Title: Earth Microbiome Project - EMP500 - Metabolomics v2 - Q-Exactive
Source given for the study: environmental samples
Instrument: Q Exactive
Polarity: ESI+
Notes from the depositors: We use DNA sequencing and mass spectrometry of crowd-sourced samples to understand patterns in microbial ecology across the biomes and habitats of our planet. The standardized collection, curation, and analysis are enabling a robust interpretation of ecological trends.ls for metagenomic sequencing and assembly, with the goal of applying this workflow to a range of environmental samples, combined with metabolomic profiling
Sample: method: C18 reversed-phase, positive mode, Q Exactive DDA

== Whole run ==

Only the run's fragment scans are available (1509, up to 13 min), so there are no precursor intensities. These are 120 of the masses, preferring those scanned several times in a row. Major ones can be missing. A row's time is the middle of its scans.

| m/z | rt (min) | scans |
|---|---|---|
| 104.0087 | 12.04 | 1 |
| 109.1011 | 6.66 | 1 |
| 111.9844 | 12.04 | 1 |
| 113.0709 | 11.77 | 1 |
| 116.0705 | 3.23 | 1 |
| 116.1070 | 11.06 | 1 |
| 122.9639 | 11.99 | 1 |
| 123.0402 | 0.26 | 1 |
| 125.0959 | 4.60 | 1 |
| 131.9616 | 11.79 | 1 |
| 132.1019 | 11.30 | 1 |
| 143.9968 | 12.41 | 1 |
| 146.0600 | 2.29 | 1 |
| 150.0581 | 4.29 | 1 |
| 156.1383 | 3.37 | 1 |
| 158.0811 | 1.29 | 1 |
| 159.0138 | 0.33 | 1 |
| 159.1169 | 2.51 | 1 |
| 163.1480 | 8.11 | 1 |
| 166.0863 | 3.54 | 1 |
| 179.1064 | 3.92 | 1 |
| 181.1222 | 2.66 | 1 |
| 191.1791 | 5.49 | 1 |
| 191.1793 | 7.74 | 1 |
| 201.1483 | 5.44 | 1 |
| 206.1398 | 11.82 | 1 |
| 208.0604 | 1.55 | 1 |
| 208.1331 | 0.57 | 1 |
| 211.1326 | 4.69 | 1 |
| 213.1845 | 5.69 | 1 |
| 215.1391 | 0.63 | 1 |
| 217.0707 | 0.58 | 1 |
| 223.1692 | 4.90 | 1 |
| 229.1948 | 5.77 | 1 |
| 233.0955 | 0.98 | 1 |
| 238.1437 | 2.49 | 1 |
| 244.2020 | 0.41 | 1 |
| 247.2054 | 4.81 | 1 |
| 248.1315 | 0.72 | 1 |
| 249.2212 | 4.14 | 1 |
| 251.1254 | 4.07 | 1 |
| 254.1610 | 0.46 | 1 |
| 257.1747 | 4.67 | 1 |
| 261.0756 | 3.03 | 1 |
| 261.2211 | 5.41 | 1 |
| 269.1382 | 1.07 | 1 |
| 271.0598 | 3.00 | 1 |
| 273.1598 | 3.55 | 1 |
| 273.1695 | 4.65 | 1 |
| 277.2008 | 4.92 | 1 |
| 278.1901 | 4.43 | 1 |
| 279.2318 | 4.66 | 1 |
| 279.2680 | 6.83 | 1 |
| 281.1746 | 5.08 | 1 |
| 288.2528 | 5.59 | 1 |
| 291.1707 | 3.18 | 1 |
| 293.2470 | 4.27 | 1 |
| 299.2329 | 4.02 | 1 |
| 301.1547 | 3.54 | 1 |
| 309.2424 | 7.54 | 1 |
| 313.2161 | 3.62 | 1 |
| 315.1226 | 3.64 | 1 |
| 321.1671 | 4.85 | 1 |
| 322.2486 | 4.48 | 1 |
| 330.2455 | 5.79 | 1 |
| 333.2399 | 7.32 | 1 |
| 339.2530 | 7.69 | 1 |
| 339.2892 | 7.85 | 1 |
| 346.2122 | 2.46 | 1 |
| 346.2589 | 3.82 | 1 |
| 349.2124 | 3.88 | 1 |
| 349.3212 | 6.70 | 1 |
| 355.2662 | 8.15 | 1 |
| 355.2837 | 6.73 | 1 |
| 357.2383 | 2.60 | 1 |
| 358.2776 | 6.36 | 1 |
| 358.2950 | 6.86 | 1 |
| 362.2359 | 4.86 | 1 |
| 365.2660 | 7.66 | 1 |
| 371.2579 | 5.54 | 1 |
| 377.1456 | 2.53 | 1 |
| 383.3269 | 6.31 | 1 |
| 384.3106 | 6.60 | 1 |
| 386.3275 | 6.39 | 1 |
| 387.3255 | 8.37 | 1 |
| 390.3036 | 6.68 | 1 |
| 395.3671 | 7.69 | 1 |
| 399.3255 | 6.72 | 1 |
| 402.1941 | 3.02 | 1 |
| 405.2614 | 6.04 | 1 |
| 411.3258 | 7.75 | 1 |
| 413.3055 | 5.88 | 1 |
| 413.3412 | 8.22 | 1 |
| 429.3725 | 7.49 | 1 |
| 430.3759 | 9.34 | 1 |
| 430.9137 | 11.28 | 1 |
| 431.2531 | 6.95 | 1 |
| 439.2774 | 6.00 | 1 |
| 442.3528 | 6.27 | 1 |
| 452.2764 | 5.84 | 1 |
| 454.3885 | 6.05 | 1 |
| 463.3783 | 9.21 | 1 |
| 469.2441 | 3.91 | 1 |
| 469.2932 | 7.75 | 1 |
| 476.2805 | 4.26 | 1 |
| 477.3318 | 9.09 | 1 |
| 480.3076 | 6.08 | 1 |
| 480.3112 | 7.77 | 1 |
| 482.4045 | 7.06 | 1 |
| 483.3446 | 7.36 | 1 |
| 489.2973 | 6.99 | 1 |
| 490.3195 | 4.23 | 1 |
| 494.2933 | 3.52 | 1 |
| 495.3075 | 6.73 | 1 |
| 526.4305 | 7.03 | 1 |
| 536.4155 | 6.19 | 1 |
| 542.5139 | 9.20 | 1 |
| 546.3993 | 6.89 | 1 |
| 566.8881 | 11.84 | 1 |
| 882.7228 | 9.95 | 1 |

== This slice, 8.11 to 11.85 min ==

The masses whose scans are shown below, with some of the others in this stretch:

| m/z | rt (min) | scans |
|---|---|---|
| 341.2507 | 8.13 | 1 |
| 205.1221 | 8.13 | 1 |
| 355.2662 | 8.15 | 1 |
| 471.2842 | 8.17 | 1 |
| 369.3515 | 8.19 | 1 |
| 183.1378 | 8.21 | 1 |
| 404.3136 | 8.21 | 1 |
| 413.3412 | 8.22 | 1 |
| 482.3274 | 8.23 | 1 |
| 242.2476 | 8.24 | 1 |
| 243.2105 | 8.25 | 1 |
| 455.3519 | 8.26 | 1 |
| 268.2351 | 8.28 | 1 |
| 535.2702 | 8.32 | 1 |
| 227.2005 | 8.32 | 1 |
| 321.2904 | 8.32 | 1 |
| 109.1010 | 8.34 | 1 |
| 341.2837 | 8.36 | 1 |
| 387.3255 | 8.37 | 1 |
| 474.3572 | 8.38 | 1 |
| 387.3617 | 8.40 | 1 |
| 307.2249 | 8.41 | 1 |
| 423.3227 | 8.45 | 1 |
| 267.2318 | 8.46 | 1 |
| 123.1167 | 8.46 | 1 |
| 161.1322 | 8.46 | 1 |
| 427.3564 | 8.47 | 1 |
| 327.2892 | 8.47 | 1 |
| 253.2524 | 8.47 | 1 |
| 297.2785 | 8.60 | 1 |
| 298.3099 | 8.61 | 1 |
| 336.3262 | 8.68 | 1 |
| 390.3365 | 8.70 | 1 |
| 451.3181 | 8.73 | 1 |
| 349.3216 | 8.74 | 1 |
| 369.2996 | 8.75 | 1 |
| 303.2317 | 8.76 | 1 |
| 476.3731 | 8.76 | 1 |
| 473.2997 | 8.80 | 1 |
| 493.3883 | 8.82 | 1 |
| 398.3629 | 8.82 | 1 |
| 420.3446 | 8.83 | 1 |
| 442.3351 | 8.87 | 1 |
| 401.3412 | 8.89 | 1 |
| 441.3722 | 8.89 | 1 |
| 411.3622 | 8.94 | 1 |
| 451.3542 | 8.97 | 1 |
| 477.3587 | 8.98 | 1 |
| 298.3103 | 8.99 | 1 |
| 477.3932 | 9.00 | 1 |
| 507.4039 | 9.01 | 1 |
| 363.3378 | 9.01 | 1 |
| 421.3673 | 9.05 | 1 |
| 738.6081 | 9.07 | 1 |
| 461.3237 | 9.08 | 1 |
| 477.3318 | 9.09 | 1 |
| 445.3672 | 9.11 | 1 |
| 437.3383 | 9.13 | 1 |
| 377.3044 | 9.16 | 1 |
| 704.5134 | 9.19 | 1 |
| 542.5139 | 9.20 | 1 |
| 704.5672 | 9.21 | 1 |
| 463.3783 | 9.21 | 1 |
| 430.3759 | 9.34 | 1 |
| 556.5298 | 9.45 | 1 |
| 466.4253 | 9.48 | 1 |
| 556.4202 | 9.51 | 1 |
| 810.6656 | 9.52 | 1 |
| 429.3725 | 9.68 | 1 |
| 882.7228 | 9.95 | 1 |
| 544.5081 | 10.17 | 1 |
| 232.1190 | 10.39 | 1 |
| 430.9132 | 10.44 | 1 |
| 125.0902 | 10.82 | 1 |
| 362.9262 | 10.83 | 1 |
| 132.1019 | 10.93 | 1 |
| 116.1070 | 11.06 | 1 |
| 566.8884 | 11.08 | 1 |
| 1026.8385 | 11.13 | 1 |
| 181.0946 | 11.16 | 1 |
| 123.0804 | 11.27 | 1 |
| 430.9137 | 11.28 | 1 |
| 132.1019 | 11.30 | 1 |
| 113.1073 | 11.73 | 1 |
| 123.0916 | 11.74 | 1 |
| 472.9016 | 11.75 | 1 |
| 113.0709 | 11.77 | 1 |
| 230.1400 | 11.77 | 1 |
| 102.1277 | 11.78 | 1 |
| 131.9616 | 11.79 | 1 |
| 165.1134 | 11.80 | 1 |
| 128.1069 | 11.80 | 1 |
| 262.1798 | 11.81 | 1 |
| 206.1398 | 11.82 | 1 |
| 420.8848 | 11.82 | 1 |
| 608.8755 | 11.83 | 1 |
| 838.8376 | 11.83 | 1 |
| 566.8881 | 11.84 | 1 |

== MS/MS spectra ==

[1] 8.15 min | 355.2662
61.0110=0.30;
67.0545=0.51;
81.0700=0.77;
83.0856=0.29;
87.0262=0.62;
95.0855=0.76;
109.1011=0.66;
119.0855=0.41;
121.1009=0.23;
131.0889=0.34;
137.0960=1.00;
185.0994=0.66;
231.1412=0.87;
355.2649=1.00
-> Ion formula probably C21H39O2S+. Another ion of the same compound would help confirm this. Estimated probability 0.78.
Annotated peaks:
61.0110 C2H5S+
67.0545 C5H7+
81.0700 C6H9+
83.0856 C6H11+
87.0262 C4H7S+
95.0855 C7H11+
109.1011 C8H13+
119.0855 C9H11+
131.0889 C7H15S+
137.0960 C9H13O+
185.0994 C10H17OS+
231.1412 C12H23O2S+
355.2649 C21H39O2S+ precursor

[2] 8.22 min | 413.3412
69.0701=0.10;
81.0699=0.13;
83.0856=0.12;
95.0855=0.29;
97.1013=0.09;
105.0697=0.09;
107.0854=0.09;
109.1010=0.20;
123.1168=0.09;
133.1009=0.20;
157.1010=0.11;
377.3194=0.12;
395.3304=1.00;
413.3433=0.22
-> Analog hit: cholestan-6-oxo-3,5-diol (LMST01010126) | CC(C)CCCC(C)C1CCC2C3CC(=O)C4(O)CC(O)CCC4(C)C3CCC12C | [M+H-H2O]+ | delta +12.0000 | +C. Ion formula C28H45O2+. The scaffold is a hypothesis.
Annotated peaks:
69.0701 C5H9+
81.0699 C6H9+
83.0856 C6H11+
95.0855 C7H11+
97.1013 C7H13+
105.0697 C8H9+
107.0854 C8H11+
109.1010 C8H13+
123.1168 C9H15+
133.1009 C10H13+
157.1010 C12H13+
377.3194 C28H41+ (loss of 2 H2O)
395.3304 C28H43O+ (loss of H2O)
413.3433 C28H45O2+ precursor

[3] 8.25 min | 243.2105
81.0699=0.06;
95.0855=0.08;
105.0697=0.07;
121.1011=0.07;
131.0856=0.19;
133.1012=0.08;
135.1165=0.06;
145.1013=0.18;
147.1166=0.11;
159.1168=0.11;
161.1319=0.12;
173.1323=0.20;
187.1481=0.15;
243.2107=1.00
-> Neutral losses: C4H8 to 187.1481. Small ions: 173.1323 C13H17+, 159.1168 C12H15+, 147.1166 C11H15+, 145.1013 C11H13+, 135.1165 C10H15+, 133.1012 C10H13+, 131.0856 C10H11+, 105.0697 C8H9+, 95.0855 C7H11+, 81.0699 C6H9+.

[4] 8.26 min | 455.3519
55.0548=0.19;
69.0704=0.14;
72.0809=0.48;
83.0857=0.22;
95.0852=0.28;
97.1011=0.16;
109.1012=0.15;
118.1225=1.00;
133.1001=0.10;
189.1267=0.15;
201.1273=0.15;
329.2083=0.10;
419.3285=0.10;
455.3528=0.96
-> Ion formula probably C30H47O3+.

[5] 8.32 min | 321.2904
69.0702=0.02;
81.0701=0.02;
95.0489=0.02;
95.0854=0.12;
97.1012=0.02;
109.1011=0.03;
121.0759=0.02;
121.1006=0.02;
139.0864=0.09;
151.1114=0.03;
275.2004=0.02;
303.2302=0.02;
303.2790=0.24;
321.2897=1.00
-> Ion formula probably C20H37N2O+. This scan alone may not settle the call. Estimated probability 0.75.
Annotated peaks:
69.0702 C5H9+
81.0701 C6H9+
95.0489 C6H7O+
95.0854 C7H11+
97.1012 C7H13+
109.1011 C8H13+
121.0759 C7H9N2+
139.0864 C7H11N2O+
151.1114 C10H15O+
303.2790 C20H35N2+ (loss of H2O)
321.2897 C20H37N2O+ precursor

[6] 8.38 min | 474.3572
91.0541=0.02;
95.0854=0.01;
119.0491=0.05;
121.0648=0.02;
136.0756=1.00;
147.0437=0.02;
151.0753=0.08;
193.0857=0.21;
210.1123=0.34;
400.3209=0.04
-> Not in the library, but it fragments like FA 18:1 amide of tyrosine offset by +28.0313 = +C2H4. Likely C29H47NO4, observed as [M+H]+. Suggests C2H4 more (chain two carbons longer, or two methyls). The scaffold is a hypothesis.
Annotated peaks:
91.0541 C7H7+
95.0854 C7H11+
119.0491 C8H7O+
121.0648 C8H9O+
136.0756 C8H10NO+
147.0437 C9H7O2+
151.0753 C9H11O2+
193.0857 C11H13O3+
210.1123 C11H16NO3+

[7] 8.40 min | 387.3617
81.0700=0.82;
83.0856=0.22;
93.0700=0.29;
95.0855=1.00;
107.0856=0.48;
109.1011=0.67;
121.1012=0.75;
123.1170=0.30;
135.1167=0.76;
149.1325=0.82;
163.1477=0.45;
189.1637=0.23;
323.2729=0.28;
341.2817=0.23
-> Composition C27H47O+; not identified further. Estimated probability 1.00.
Annotated peaks:
81.0700 C6H9+
83.0856 C6H11+
93.0700 C7H9+
95.0855 C7H11+
107.0856 C8H11+
109.1011 C8H13+
123.1170 C9H15+
135.1167 C10H15+
149.1325 C11H17+
163.1477 C12H19+
189.1637 C14H21+
Ranked candidates for C27H46O [M+H]+:
CC(CO)CC=CC(C)C1CCC2C3CCC4CCCCC4(C)C3CCC12C: 11%
Cholestan-3-One, CC(C)CCCC(C)C1CCC2C3CCC4CC(=O)CCC4(C)C3CCC12C: 8%
CCCC(=O)CCC(C)C1CCC2C3CCC4CCCCC4(C)C3CCC12C: 4%
not listed: 77%

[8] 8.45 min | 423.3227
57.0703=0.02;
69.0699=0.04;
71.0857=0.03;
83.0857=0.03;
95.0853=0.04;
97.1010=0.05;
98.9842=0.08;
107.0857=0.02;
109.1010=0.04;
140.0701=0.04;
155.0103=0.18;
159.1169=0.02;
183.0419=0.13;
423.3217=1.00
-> Composition C27H44NaO2+; not identified further. Another ion of the same compound would help confirm this. Estimated probability 0.92.
Annotated peaks:
57.0703 C4H9+
69.0699 C5H9+
71.0857 C5H11+
83.0857 C6H11+
95.0853 C7H11+
97.1010 C7H13+
107.0857 C8H11+
109.1010 C8H13+
159.1169 C12H15+
183.0419 C10H8NaO2+
423.3217 C27H44NaO2+ precursor

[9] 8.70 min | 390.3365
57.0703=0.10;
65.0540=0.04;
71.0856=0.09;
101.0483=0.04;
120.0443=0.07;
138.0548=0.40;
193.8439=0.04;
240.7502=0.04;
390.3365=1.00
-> Ion C25H44NO2+, likely [M+H]+ of C25H43NO2; structure open. Estimated probability 0.88.
Annotated peaks:
57.0703 C4H9+
71.0856 C5H11+
120.0443 C7H6NO+
138.0548 C7H8NO2+
390.3365 C25H44NO2+ precursor

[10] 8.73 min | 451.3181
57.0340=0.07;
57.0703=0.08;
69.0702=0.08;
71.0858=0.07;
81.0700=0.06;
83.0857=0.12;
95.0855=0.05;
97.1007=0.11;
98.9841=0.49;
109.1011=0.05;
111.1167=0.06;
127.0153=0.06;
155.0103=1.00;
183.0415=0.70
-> Probably LPA O-20:1, C23H47O6P, as [M+H]+. Estimated probability 0.74.
Annotated peaks:
57.0340 C3H5O+
57.0703 C4H9+
69.0702 C5H9+
71.0858 C5H11+
81.0700 C6H9+
83.0857 C6H11+
95.0855 C7H11+
97.1007 C7H13+
98.9841 H4O4P+
109.1011 C8H13+
111.1167 C8H15+
127.0153 C2H8O4P+
155.0103 C3H8O5P+
183.0415 C5H12O5P+

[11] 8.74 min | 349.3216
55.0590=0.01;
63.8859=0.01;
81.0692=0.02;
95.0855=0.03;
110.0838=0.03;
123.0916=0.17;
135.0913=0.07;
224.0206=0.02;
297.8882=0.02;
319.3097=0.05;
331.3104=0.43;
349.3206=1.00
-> Ion formula probably C22H41N2O+. Estimated probability 0.59.
Annotated peaks:
81.0692 C6H9+
95.0855 C7H11+
123.0916 C7H11N2+
135.0913 C8H11N2+
319.3097 C21H39N2+ (loss of CH2O)
331.3104 C22H39N2+ (loss of H2O)
349.3206 C22H41N2O+ precursor
Ranked candidates for C22H40N2O [M+H]+:
CCCCCC=CCC=CCCCCCCCC1=NCCN1CCO: 11%
not listed: 89%

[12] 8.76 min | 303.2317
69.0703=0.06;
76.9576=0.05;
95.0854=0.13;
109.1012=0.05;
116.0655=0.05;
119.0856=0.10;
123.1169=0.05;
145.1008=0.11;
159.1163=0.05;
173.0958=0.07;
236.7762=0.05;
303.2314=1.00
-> Composition C20H31O2+; not identified further. Estimated probability 1.00.
Annotated peaks:
69.0703 C5H9+
95.0854 C7H11+
109.1012 C8H13+
119.0856 C9H11+
123.1169 C9H15+
145.1008 C11H13+
159.1163 C12H15+
173.0958 C12H13O+
303.2314 C20H31O2+ precursor

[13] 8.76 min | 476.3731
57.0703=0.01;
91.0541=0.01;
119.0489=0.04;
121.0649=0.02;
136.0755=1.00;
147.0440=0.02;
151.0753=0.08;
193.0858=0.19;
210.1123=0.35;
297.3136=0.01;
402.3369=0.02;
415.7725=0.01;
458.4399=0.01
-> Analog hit: a known compound | CCCCCCCCCCCCCCCCCC(=O)NC(Cc1ccc(O)cc1)C(=O)O | [M+H]+ | delta +28.0313 | +C2H4. Likely C29H49NO4, observed as [M+H]+. Probably C2H4 more (chain two carbons longer, or two methyls); the site is not known.
Annotated peaks:
91.0541 C7H7+
119.0489 C8H7O+
121.0649 C8H9O+
136.0755 C8H10NO+
147.0440 C9H7O2+
151.0753 C9H11O2+
193.0858 C11H13O3+
210.1123 C11H16NO3+
402.3369 C26H44NO2+ (loss of C3H6O2)

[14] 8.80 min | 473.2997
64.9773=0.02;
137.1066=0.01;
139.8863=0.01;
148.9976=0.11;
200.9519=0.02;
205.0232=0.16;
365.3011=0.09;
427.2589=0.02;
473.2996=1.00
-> Elutes with scan 10, and the two masses fit one molecule, C23H47O6P, as [M+H]+ there and [M+Na]+ here. So this ion is probably C23H47NaO6P+.
Annotated peaks:
148.9976 C2H7NaO4P+
205.0232 C5H11NaO5P+
427.2589 C21H41NaO5P+ (loss of C2H6O)
473.2996 C23H47NaO6P+ precursor

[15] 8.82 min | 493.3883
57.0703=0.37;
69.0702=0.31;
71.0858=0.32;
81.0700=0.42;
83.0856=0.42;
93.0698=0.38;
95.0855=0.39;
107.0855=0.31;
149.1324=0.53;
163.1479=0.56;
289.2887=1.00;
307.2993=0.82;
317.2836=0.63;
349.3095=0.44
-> Ion formula probably C30H53O5+. Estimated probability 0.85.
Annotated peaks:
57.0703 C4H9+
69.0702 C5H9+
71.0858 C5H11+
81.0700 C6H9+
83.0856 C6H11+
93.0698 C7H9+
95.0855 C7H11+
107.0855 C8H11+
149.1324 C11H17+
163.1479 C12H19+
289.2887 C21H37+
307.2993 C21H39O+
317.2836 C22H37O+
349.3095 C23H41O2+

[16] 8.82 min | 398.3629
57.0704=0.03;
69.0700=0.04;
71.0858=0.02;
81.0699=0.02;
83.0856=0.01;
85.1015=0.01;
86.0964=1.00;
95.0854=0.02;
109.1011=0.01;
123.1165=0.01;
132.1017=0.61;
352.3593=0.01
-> C24H47NO3, [M+H]+, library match (level 2). SMILES CCCCCCCCCCCCCCCCCC(=O)NC(CC(C)C)C(=O)O Branching and double-bond position are not determined by this spectrum.
Annotated peaks:
71.0858 C5H11+
81.0699 C6H9+
83.0856 C6H11+
85.1015 C6H13+
86.0964 C5H12N+
95.0854 C7H11+
109.1011 C8H13+
132.1017 C6H14NO2+

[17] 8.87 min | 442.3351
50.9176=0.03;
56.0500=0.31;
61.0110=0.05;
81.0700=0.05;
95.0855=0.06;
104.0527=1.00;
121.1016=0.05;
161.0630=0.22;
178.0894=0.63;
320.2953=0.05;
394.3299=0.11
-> Ion C25H48NO3S+, likely [M+H]+ of C25H47NO3S; structure open. Estimated probability 0.97.
Annotated peaks:
56.0500 C3H6N+
61.0110 C2H5S+
81.0700 C6H9+
95.0855 C7H11+
104.0527 C4H10NS+
161.0630 C7H13O2S+
178.0894 C7H16NO2S+
320.2953 C21H38NO+

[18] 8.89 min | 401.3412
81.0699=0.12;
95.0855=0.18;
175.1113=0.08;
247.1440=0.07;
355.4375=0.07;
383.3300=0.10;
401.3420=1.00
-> Composition C27H45O2+; not identified further. Estimated probability 1.00.
Annotated peaks:
81.0699 C6H9+
95.0855 C7H11+
175.1113 C12H15O+
383.3300 C27H43O+ (loss of H2O)
401.3420 C27H45O2+ precursor

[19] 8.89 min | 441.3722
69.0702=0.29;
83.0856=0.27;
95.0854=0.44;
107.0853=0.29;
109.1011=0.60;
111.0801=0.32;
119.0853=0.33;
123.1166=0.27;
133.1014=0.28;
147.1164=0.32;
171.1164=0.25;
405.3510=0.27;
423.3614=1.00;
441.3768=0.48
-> Composition C30H49O2+; not identified further. Estimated probability 1.00. Class: Steroids and steroid derivatives.
Annotated peaks:
69.0702 C5H9+
83.0856 C6H11+
95.0854 C7H11+
107.0853 C8H11+
109.1011 C8H13+
111.0801 C7H11O+
119.0853 C9H11+
123.1166 C9H15+
133.1014 C10H13+
147.1164 C11H15+
171.1164 C13H15+
405.3510 C30H45+ (loss of 2 H2O)
423.3614 C30H47O+ (loss of H2O)
441.3768 C30H49O2+ precursor

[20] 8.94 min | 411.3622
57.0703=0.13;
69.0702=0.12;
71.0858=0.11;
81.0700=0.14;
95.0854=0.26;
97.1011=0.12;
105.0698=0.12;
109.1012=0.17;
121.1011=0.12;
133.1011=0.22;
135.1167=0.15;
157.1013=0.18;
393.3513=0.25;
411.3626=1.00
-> Composition C29H47O+; not identified further. Estimated probability 0.99. Class: Steroids and steroid derivatives.
Annotated peaks:
57.0703 C4H9+
69.0702 C5H9+
71.0858 C5H11+
81.0700 C6H9+
95.0854 C7H11+
97.1011 C7H13+
105.0698 C8H9+
109.1012 C8H13+
133.1011 C10H13+
135.1167 C10H15+
157.1013 C12H13+
393.3513 C29H45+ (loss of H2O)
411.3626 C29H47O+ precursor

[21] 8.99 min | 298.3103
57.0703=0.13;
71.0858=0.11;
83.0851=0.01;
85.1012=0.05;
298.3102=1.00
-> Composition C19H40NO+; not identified further. Estimated probability 1.00.
Annotated peaks:
57.0703 C4H9+
71.0858 C5H11+
85.1012 C6H13+
298.3102 C19H40NO+ precursor

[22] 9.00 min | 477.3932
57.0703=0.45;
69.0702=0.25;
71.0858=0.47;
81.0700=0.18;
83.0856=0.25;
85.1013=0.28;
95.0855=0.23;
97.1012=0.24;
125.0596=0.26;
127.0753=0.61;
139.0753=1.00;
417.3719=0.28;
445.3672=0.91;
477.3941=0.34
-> Composition C30H53O4+; not identified further. Estimated probability 0.98.
Annotated peaks:
57.0703 C4H9+
69.0702 C5H9+
71.0858 C5H11+
81.0700 C6H9+
83.0856 C6H11+
85.1013 C6H13+
95.0855 C7H11+
97.1012 C7H13+
125.0596 C7H9O2+
127.0753 C7H11O2+
139.0753 C8H11O2+
417.3719 C28H49O2+ (loss of C2H4O2)
445.3672 C29H49O3+ (loss of CH4O)
477.3941 C30H53O4+ precursor

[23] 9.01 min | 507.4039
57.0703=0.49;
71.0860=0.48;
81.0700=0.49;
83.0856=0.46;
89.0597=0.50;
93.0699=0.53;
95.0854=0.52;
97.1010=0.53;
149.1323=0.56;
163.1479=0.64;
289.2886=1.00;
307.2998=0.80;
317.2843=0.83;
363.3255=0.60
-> Ion formula probably C31H55O5+. Estimated probability 0.69.
Annotated peaks:
57.0703 C4H9+
71.0860 C5H11+
81.0700 C6H9+
83.0856 C6H11+
93.0699 C7H9+
95.0854 C7H11+
97.1010 C7H13+
149.1323 C11H17+
163.1479 C12H19+
289.2886 C21H37+
307.2998 C21H39O+
317.2843 C22H37O+
363.3255 C24H43O2+

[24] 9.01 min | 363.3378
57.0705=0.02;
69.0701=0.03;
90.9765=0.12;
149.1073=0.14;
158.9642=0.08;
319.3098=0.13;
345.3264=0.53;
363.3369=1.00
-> Ion C23H43N2O+, likely [M+H]+ of C23H42N2O; structure open. Estimated probability 0.87.
Annotated peaks:
69.0701 C5H9+
149.1073 C9H13N2+
319.3098 C21H39N2+ (loss of C2H4O)
345.3264 C23H41N2+ (loss of H2O)
363.3369 C23H43N2O+ precursor

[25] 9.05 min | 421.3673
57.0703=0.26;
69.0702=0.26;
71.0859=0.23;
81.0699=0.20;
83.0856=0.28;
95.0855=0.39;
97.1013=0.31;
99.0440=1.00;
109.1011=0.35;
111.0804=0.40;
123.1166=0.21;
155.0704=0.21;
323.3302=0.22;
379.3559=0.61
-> Composition C27H49O3+; not identified further. Estimated probability 0.91.
Annotated peaks:
57.0703 C4H9+
69.0702 C5H9+
71.0859 C5H11+
81.0699 C6H9+
83.0856 C6H11+
95.0855 C7H11+
97.1013 C7H13+
99.0440 C5H7O2+
109.1011 C8H13+
111.0804 C7H11O+
123.1166 C9H15+
155.0704 C8H11O3+
323.3302 C22H43O+ (loss of C5H6O2)
379.3559 C25H47O2+ (loss of C2H2O)

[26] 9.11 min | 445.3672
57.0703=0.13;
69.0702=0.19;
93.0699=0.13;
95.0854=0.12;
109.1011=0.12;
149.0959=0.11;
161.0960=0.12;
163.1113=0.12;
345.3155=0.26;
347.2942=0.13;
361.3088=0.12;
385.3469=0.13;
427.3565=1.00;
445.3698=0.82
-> Composition C29H49O3+; not identified further. Estimated probability 0.94.
Annotated peaks:
57.0703 C4H9+
69.0702 C5H9+
93.0699 C7H9+
95.0854 C7H11+
109.1011 C8H13+
149.0959 C10H13O+
161.0960 C11H13O+
163.1113 C11H15O+
345.3155 C24H41O+
347.2942 C23H39O2+ (loss of C6H10O)
361.3088 C24H41O2+ (loss of C5H8O)
385.3469 C27H45O+ (loss of C2H4O2)
427.3565 C29H47O2+ (loss of H2O)
445.3698 C29H49O3+ precursor

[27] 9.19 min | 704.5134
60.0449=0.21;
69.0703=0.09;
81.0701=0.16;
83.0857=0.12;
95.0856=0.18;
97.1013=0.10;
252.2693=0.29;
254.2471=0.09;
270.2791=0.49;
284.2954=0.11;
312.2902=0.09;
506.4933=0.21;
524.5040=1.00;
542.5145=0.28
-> Small ions: 97.1013 C7H13+, 95.0856 C7H11+, 83.0857 C6H11+, 81.0701 C6H9+, 69.0703 C5H9+.

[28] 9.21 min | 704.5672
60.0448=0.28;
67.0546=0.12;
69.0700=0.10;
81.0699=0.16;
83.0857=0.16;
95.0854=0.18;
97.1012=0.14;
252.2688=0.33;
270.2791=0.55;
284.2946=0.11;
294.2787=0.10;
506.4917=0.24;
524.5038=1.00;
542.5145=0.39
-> Ion C39H78NO9+, likely [M+H]+ of C39H77NO9; structure open. Estimated probability 0.95.
Annotated peaks:
60.0448 C2H6NO+
67.0546 C5H7+
69.0700 C5H9+
81.0699 C6H9+
83.0857 C6H11+
95.0854 C7H11+
97.1012 C7H13+
252.2688 C17H34N+
270.2791 C17H36NO+
284.2946 C18H38NO+
294.2787 C19H36NO+
506.4917 C33H64NO2+
524.5038 C33H66NO3+
542.5145 C33H68NO4+

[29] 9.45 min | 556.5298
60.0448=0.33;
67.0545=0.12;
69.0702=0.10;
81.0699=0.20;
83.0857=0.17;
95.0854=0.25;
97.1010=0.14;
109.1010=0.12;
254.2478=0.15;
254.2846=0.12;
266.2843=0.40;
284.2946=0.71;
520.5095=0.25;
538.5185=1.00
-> Ion C34H70NO4+, likely [M+H]+ of C34H69NO4; structure open. Estimated probability 0.96.
Annotated peaks:
60.0448 C2H6NO+
67.0545 C5H7+
69.0702 C5H9+
81.0699 C6H9+
83.0857 C6H11+
95.0854 C7H11+
97.1010 C7H13+
109.1010 C8H13+
254.2478 C16H32NO+
254.2846 C17H36N+
266.2843 C18H36N+
284.2946 C18H38NO+
520.5095 C34H66NO2+ (loss of 2 H2O)
538.5185 C34H68NO3+ (loss of H2O)

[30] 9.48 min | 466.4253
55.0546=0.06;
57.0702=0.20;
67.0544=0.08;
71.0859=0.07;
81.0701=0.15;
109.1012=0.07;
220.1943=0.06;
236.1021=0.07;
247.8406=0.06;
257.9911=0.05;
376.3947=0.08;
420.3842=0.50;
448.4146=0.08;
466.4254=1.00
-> Composition C29H56NO3+; not identified further. Estimated probability 0.97.
Annotated peaks:
55.0546 C4H7+
57.0702 C4H9+
67.0544 C5H7+
71.0859 C5H11+
81.0701 C6H9+
109.1012 C8H13+
420.3842 C27H50NO2+ (loss of C2H6O)
448.4146 C29H54NO2+ (loss of H2O)
466.4254 C29H56NO3+ precursor

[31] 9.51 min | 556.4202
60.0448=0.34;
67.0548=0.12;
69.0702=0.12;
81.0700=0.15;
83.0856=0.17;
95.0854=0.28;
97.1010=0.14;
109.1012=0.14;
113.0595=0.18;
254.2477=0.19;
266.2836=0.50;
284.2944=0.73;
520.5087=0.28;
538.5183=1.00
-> Small ions: 113.0595 C6H9O2+, 109.1012 C8H13+, 97.1010 C7H13+, 95.0854 C7H11+, 83.0856 C6H11+, 81.0700 C6H9+, 69.0702 C5H9+, 60.0448 C2H6NO+.

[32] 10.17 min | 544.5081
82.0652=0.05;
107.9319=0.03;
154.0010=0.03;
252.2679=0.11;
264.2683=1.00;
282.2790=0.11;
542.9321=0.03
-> Level 3: Cer 18:1;O2/18:2 | C36H67NO3 | [M+H-H2O]+.
Annotated peaks:
82.0652 C5H8N+
252.2679 C17H34N+
264.2683 C18H34N+
282.2790 C18H36NO+

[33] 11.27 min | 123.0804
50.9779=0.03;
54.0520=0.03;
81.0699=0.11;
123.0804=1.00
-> Composition C8H11O+; not identified further. Estimated probability 0.98.
Annotated peaks:
81.0699 C6H9+ (loss of C2H2O)
123.0804 C8H11O+ precursor

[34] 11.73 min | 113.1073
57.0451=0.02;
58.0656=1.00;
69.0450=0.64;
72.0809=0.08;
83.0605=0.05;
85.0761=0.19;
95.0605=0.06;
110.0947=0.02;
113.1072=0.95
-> Ion C6H13N2+, likely [M+H]+ of C6H12N2; structure open. Estimated probability 0.81.
Annotated peaks:
58.0656 C3H8N+ (loss of C3H5N)
69.0450 C3H5N2+ (loss of C3H8)
72.0809 C4H10N+ (loss of C2H3N)
83.0605 C4H7N2+ (loss of C2H6)
85.0761 C4H9N2+ (loss of C2H4)
113.1072 C6H13N2+ precursor
Ranked candidates for C6H13N2 [M]+:
cyanomethyl-ethyl-dimethylazanium, CC[N+](C)(C)CC#N: 15%
not listed: 85%

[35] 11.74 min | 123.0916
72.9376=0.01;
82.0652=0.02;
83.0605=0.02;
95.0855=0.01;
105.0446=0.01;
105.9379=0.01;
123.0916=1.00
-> Composition C7H11N2+; not identified further. Estimated probability 0.99.
Annotated peaks:
82.0652 C5H8N+ (loss of C2H3N)
83.0605 C4H7N2+ (loss of C3H4)
123.0916 C7H11N2+ precursor

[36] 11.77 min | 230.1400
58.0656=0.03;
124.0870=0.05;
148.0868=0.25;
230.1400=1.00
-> Ion C12H16N5+, likely [M+H]+ of C12H15N5; structure open. Estimated probability 0.91.
Annotated peaks:
58.0656 C3H8N+
124.0870 C6H10N3+
148.0868 C8H10N3+ (loss of C4H6N2)
230.1400 C12H16N5+ precursor

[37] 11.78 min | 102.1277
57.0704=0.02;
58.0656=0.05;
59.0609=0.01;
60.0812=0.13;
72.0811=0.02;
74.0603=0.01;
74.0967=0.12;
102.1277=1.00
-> Composition C6H16N+; not identified further. Estimated probability 1.00. Class: Organonitrogen compounds.
Annotated peaks:
57.0704 C4H9+ (loss of C2H7N)
58.0656 C3H8N+ (loss of C3H8)
60.0812 C3H10N+ (loss of C3H6)
72.0811 C4H10N+ (loss of C2H6)
74.0967 C4H12N+ (loss of C2H4)
102.1277 C6H16N+ precursor

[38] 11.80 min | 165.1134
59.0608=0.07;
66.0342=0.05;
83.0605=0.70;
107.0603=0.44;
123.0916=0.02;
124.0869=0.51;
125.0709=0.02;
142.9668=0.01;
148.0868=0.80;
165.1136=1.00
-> Composition C8H13N4+; not identified further. Estimated probability 1.00.
Annotated peaks:
59.0608 C2H7N2+
66.0342 C4H4N+ (loss of C4H9N3)
83.0605 C4H7N2+ (loss of C4H6N2)
107.0603 C6H7N2+ (loss of C2H6N2)
124.0869 C6H10N3+ (loss of C2H3N)
148.0868 C8H10N3+ (loss of NH3)
165.1136 C8H13N4+ precursor

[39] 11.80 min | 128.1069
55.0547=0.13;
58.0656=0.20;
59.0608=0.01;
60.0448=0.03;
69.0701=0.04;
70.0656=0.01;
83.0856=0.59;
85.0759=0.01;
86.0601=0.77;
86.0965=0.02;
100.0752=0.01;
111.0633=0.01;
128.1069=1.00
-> Ion C7H14NO+, likely [M+H]+ of C7H13NO; structure open. Estimated probability 0.92.
Annotated peaks:
55.0547 C4H7+ (loss of C3H7NO)
58.0656 C3H8N+ (loss of C4H6O)
60.0448 C2H6NO+ (loss of C5H8)
69.0701 C5H9+ (loss of C2H5NO)
83.0856 C6H11+ (loss of CH3NO)
86.0601 C4H8NO+ (loss of C3H6)
128.1069 C7H14NO+ precursor

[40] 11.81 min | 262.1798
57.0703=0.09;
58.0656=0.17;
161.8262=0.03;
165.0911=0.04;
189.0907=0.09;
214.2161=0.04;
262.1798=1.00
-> Composition C16H24NO2+; not identified further. Estimated probability 1.00.
Annotated peaks:
57.0703 C4H9+
58.0656 C3H8N+
165.0911 C10H13O2+ (loss of C6H11N)
189.0907 C12H13O2+ (loss of C4H11N)
262.1798 C16H24NO2+ precursor

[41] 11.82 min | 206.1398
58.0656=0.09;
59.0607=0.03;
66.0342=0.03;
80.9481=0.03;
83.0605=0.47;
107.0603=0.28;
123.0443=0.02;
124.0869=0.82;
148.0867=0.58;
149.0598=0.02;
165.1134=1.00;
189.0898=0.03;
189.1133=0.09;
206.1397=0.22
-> Composition C10H16N5+; not identified further. Estimated probability 1.00.
Annotated peaks:
58.0656 C3H8N+
83.0605 C4H7N2+
107.0603 C6H7N2+ (loss of C4H9N3)
124.0869 C6H10N3+ (loss of C4H6N2)
148.0867 C8H10N3+ (loss of C2H6N2)
165.1134 C8H13N4+ (loss of C2H3N)
189.1133 C10H13N4+ (loss of NH3)
206.1397 C10H16N5+ precursor

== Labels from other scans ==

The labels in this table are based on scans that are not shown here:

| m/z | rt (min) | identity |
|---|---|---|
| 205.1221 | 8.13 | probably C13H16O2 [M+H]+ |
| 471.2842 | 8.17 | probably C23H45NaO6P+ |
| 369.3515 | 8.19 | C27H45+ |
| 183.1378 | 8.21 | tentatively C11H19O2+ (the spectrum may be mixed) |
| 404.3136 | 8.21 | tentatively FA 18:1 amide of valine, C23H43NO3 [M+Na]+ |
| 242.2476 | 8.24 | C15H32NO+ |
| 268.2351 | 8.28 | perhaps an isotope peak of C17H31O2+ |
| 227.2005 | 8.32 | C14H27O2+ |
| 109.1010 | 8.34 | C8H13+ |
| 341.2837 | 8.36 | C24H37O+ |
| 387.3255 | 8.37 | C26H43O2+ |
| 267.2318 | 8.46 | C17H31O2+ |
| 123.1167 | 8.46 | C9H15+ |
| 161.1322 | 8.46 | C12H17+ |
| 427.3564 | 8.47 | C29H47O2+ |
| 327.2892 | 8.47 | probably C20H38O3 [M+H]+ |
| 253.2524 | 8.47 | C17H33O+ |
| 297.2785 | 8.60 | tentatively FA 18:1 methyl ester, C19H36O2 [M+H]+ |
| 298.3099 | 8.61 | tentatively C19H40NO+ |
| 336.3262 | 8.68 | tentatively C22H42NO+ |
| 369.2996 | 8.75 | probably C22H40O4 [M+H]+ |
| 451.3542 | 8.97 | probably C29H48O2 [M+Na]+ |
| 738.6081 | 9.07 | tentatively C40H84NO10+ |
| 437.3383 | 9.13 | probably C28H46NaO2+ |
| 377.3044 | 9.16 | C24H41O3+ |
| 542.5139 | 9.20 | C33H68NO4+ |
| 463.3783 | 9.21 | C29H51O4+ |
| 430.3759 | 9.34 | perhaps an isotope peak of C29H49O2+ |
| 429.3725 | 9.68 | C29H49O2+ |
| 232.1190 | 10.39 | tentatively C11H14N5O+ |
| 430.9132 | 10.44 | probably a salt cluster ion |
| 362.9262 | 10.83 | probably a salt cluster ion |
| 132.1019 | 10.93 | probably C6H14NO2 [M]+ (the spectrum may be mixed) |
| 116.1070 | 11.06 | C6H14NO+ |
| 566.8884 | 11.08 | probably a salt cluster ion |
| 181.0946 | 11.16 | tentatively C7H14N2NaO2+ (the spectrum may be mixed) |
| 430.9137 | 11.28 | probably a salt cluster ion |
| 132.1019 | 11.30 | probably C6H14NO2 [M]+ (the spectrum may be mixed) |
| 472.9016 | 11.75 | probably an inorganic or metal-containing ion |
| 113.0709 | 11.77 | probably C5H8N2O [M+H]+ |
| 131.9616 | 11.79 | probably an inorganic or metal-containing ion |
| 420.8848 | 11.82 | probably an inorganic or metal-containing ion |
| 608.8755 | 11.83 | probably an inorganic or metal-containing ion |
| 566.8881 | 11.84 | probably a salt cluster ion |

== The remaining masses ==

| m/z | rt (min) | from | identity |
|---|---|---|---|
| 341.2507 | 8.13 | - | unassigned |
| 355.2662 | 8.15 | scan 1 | tentatively C21H39O2S+ |
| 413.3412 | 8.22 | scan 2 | C28H45O2+ |
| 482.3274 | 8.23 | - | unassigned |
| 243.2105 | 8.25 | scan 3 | unassigned |
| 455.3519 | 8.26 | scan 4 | tentatively C30H47O3+ |
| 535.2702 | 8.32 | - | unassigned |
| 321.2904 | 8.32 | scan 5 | tentatively C20H37N2O+ |
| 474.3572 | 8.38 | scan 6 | probably C29H47NO4 [M+H]+ |
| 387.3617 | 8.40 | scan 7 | C27H47O+ |
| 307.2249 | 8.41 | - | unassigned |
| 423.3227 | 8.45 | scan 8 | probably C27H44NaO2+ |
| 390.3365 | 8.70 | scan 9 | probably C25H43NO2 [M+H]+ |
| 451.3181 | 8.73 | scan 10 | likely LPA O-20:1, C23H47O6P [M+H]+ |
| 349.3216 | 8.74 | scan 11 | tentatively C22H41N2O+ |
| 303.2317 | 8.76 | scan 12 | C20H31O2+ |
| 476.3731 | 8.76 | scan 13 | probably C29H49NO4 [M+H]+ |
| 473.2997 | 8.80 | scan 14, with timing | probably [M+Na]+ of the molecule that gives 451.3181 (likely LPA O-20:1) |
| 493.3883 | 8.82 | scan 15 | tentatively C30H53O5+ |
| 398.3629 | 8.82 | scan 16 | putatively CCCCCCCCCCCCCCCCCC(=O)NC(CC(C)C)C(=O)O or an isomer, C24H47NO3 [M+H]+ |
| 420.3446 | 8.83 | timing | probably [M+Na]+ of the molecule that gives 398.3629 (putatively CCCCCCCCCCCCCCCCCC(=O)NC(CC(C)C)C(=O)O or an isomer) |
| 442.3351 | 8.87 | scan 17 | probably C25H47NO3S [M+H]+ |
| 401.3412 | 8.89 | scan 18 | C27H45O2+ |
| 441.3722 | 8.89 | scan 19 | C30H49O2+ |
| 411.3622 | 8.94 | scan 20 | C29H47O+ |
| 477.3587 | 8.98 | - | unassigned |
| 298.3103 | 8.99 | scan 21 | C19H40NO+ |
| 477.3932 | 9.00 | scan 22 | C30H53O4+ |
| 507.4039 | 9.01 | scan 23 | tentatively C31H55O5+ |
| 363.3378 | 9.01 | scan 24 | probably C23H42N2O [M+H]+ |
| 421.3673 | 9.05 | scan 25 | C27H49O3+ |
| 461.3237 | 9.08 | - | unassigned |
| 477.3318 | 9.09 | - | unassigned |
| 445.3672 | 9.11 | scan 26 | C29H49O3+ |
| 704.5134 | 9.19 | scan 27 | unassigned |
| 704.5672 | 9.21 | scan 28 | probably C39H77NO9 [M+H]+ |
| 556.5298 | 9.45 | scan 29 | probably C34H69NO4 [M+H]+ |
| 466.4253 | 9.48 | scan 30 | C29H56NO3+ |
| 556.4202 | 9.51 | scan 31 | unassigned |
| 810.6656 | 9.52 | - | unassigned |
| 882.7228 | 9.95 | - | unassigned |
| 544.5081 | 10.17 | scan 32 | Cer 18:1;O2/18:2, C36H67NO3 [M+H-H2O]+ |
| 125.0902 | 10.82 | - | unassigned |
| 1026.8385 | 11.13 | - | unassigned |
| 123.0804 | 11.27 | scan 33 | C8H11O+ |
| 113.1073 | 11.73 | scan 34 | probably C6H12N2 [M+H]+ |
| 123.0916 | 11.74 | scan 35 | C7H11N2+ |
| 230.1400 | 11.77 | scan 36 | probably C12H15N5 [M+H]+ |
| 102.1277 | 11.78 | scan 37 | C6H16N+ |
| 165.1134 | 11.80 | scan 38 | C8H13N4+ |
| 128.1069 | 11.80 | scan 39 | probably C7H13NO [M+H]+ |
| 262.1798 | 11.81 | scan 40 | C16H24NO2+ |
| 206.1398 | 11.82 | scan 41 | C10H16N5+ |
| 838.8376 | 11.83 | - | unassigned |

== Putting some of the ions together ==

- At 8.73 min, 2 masses probably come from one molecule, likely LPA O-20:1 (C23H47O6P): 451.3181 [M+H]+ and 473.2997 [M+Na]+.
- At 8.82 min, 2 masses probably come from one molecule, putatively CCCCCCCCCCCCCCCCCC(=O)NC(CC(C)C)C(=O)O or an isomer (C24H47NO3): 398.3629 [M+H]+ and 420.3446 [M+Na]+.